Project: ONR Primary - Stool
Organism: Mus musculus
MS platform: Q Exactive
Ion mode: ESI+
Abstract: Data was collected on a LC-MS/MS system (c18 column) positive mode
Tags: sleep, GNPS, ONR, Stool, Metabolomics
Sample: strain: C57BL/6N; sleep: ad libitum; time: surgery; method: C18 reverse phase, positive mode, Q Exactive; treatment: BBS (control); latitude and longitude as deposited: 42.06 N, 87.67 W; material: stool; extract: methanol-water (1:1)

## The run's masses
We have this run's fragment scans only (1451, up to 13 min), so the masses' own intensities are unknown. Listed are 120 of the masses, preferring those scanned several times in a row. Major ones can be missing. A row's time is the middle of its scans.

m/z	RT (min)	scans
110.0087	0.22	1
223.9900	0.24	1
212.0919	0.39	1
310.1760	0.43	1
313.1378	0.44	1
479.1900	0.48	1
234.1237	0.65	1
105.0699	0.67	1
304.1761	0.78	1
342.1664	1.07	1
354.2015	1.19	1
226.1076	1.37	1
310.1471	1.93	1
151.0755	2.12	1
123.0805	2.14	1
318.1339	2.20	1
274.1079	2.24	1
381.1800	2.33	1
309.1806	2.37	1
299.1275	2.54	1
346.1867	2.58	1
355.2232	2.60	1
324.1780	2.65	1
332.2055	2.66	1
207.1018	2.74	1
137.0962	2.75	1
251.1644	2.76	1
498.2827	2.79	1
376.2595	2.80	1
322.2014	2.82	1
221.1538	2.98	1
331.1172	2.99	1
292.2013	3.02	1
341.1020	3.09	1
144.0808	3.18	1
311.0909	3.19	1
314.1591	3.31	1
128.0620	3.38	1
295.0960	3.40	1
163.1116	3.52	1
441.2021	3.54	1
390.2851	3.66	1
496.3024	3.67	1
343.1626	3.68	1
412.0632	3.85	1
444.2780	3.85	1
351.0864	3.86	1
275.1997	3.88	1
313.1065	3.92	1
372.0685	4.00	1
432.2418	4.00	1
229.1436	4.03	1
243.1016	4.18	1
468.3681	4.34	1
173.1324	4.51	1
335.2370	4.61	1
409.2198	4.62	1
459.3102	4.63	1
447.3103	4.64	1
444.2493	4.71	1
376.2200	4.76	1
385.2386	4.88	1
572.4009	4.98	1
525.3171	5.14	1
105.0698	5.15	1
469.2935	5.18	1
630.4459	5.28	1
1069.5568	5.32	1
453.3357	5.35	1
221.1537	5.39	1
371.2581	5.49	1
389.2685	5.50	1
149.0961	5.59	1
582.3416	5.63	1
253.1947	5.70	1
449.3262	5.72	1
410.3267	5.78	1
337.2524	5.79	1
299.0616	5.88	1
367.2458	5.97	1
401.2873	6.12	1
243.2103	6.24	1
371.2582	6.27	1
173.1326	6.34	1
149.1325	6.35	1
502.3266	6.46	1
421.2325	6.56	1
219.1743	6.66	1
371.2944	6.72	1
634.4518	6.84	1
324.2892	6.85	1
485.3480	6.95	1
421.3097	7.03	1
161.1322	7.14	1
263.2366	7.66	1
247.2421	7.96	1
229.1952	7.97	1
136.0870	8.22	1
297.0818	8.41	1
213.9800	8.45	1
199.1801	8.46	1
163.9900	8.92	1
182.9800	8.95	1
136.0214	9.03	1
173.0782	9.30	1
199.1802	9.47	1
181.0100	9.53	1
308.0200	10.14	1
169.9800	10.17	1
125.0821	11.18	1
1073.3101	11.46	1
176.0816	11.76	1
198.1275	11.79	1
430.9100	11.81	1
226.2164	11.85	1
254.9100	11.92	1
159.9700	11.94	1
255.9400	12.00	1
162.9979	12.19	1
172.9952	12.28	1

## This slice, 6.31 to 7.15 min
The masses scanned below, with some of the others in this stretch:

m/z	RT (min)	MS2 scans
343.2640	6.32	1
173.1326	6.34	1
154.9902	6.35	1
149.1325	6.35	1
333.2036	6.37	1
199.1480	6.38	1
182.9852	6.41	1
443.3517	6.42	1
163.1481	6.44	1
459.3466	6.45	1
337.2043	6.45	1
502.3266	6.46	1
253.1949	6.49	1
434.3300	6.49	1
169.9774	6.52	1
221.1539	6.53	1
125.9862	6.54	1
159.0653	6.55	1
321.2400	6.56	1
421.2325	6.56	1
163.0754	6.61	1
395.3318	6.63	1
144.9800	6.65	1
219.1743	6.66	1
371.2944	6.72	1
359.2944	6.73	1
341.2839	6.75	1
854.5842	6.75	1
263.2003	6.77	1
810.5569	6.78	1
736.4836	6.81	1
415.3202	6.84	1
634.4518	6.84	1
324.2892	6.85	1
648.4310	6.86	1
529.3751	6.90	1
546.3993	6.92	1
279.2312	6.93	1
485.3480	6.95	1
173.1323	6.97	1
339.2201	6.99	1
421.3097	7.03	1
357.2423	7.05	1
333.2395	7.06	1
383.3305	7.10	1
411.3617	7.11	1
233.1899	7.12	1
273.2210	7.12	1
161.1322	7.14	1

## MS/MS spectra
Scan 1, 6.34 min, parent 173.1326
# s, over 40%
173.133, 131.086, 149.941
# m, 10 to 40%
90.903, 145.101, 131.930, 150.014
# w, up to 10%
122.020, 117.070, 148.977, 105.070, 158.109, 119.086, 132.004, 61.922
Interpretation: Precursor loses C2H4 to 145.101, C3H6 to 131.086. Fragments: 145.101 C11H13+, 131.086 C10H11+, 117.070 C9H9+, 105.070 C8H9+. The ion is C13H17+.

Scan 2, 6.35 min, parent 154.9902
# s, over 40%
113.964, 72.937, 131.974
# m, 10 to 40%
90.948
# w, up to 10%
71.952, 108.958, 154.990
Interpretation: Likely inorganic or metal-containing ion. Estimated probability 0.80.

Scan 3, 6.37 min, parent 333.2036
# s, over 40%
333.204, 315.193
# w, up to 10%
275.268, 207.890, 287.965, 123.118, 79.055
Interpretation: Precursor loses H2O to 315.193. Assigned ions: 315.193 C18H28NaO3+, 79.055 C6H7+. Ion formula probably C18H30NaO4+. Estimated probability 0.71.

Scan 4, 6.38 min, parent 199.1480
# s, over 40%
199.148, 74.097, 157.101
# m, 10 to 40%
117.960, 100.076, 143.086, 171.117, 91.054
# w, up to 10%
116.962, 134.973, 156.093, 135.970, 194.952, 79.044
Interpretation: Precursor loses C2H4 to 171.117, C3H6 to 157.101, C4H8 to 143.086. Fragment formulas: 171.117 C13H15+, 157.101 C12H13+, 143.086 C11H11+, 91.054 C7H7+. Ion formula probably C15H19+.

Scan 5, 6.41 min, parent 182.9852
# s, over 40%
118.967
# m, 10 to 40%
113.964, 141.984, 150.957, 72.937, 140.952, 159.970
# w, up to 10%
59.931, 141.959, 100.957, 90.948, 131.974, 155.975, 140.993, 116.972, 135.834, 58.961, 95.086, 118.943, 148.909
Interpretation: Likely inorganic or metal-containing ion. Estimated probability 0.80.

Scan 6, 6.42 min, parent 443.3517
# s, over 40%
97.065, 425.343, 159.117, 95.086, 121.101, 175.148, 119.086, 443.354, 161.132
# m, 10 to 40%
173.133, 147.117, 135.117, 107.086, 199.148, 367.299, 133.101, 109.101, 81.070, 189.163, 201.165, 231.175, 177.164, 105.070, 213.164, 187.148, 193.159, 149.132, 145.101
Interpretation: C29H47O3+; most likely C29H46O3 as [M+H]+. No structure assigned. Estimated probability 0.81.

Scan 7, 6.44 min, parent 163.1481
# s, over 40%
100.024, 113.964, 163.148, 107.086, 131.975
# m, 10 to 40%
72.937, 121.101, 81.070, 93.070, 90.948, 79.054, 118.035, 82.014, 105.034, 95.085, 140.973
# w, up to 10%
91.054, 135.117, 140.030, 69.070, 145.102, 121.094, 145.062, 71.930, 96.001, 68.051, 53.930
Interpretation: Precursor loses C3H6 to 121.101, C4H8 to 107.086, C5H8 to 95.085. Ion formula probably C12H19+.

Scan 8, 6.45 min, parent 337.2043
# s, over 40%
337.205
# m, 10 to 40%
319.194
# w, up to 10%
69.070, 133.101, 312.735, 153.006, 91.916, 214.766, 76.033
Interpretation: Precursor loses H2O to 319.194. By mass alone: 133.101 C10H13+, 69.070 C5H9+. Tentative formulas, best first: C16H33O5S+, score 0.14; C19H30ClN2O+, score 0.14. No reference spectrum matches.

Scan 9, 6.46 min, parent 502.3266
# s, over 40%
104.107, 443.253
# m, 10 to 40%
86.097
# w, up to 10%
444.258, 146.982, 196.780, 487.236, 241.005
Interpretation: Precursor loses C3H9N to 443.253. C24H50NNaO6P+; most likely C24H50NO6P as [M+Na]+. No structure assigned. Estimated probability 1.00. Likely class: Glycerophospholipids.

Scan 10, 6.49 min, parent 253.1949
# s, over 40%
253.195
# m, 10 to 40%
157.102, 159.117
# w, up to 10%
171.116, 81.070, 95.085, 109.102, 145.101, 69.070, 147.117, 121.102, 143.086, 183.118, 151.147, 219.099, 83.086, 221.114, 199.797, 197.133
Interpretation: Precursor loses C4H8 to 197.133. Tentatively Dehydroepiandrosterone, CC12CCC3C(CC=C4CC(O)CCC43C)C1CCC2=O (C19H28O2, [M+H-2H2O]+). A better scan would help confirm this. Estimated probability 0.57.
Chance of each structure for C19H28O2 [M+H-2H2O]+: Dehydroepiandrosterone, CC12CCC3C(CC=C4CC(O)CCC43C)C1CCC2=O (57%); CC12CCCC1C1=CC=C3CCCC(O)(O)C3(C)C1CC2 (6%); CC12CCC3C(C(O)C=C4CCCCC43C)C1CCC2=O (5%); none of these (32%)

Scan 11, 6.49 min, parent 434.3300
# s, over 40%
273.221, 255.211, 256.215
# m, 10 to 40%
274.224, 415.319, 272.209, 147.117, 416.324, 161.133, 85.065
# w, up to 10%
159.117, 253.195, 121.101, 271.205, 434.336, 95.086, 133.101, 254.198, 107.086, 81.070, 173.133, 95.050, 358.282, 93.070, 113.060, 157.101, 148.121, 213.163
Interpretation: By mass alone: 161.133 C12H17+, 159.117 C12H15+, 147.117 C11H15+, 121.101 C9H13+, 85.065 C5H9O+. No confident formula. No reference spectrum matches.

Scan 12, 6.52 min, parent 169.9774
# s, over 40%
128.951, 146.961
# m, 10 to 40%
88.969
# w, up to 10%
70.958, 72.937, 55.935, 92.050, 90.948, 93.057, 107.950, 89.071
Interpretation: Likely inorganic or metal-containing ion. Estimated probability 0.80.

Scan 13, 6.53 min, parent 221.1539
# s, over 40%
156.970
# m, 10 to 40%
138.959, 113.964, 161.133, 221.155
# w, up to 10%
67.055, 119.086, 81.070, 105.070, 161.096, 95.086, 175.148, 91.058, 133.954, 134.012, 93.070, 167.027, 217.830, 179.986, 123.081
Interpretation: Precursor loses C2H4O2 to 161.133. Ion formula probably C14H21O2+. Much of the strong signal is not assigned to this ion.

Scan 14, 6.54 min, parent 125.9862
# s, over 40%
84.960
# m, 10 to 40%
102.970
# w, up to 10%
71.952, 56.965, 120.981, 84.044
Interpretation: Likely calcium adduct ion: CaC3H4NO2+. Estimated probability 0.65.

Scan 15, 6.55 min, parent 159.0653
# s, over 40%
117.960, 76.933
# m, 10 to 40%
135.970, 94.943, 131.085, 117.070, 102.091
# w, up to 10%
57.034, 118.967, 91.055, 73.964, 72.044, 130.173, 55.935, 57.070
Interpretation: Likely inorganic or metal-containing ion. A better scan would help confirm this. Estimated probability 0.78.

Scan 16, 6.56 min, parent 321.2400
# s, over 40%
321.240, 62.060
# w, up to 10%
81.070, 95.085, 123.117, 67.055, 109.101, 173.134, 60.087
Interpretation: The ion is C18H34NaO3+. Another ion of the same compound would help confirm this.

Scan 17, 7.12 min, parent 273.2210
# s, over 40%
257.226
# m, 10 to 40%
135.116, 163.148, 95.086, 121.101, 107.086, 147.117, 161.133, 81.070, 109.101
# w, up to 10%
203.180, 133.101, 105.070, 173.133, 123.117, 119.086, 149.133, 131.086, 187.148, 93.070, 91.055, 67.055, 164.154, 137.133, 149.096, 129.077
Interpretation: Fragments: 163.148 C12H19+, 135.116 C10H15+. The ion is C19H29O+. Estimated probability 0.97.

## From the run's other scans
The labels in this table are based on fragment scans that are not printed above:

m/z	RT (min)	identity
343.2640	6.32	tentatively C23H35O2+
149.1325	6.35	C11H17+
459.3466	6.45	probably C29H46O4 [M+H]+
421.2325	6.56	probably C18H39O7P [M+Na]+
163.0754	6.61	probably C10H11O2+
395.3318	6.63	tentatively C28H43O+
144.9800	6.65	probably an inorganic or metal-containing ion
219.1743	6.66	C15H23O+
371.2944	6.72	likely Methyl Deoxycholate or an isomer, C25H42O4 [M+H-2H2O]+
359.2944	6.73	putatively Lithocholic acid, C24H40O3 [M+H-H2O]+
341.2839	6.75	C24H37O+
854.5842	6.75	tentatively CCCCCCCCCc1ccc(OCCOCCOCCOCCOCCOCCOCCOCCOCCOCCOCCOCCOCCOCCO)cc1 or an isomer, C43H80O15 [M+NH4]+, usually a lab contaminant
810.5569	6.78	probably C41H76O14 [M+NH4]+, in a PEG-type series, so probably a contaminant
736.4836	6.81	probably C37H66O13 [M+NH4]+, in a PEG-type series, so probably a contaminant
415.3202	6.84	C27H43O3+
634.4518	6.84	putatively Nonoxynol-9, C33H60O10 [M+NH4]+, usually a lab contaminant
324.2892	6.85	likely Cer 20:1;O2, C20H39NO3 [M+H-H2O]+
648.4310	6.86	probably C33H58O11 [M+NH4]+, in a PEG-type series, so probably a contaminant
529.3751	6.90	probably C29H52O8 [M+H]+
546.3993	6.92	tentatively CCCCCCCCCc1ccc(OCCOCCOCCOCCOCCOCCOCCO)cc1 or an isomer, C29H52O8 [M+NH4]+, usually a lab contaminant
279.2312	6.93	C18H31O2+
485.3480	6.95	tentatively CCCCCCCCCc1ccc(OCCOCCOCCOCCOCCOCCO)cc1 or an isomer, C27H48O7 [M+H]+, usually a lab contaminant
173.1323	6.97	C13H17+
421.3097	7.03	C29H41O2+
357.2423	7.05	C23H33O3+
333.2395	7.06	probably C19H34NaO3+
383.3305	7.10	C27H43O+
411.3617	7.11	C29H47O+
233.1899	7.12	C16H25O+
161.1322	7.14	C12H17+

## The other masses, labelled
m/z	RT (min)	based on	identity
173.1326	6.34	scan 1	probably C13H17+
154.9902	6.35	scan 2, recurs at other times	probably an inorganic or metal-containing ion (perhaps background, or a peak's tail)
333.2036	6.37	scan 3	tentatively C18H30NaO4+
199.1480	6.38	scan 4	tentatively C15H19+
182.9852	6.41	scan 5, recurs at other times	probably an inorganic or metal-containing ion (perhaps background, or a peak's tail)
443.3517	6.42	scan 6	probably C29H46O3 [M+H]+
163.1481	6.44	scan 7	tentatively C12H19+
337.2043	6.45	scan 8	unknown
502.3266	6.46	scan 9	probably C24H50NO6P [M+Na]+
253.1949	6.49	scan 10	tentatively Dehydroepiandrosterone, C19H28O2 [M+H-2H2O]+
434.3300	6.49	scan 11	unknown
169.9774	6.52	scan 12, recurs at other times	probably an inorganic or metal-containing ion (perhaps background, or a peak's tail)
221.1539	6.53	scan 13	tentatively C14H21O2+ (the spectrum may be mixed)
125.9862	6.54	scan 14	probably a calcium adduct ion
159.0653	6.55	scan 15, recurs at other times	probably an inorganic or metal-containing ion (perhaps background, or a peak's tail)
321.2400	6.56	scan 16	probably C18H34NaO3+
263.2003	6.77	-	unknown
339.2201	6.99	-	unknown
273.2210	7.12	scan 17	C19H29O+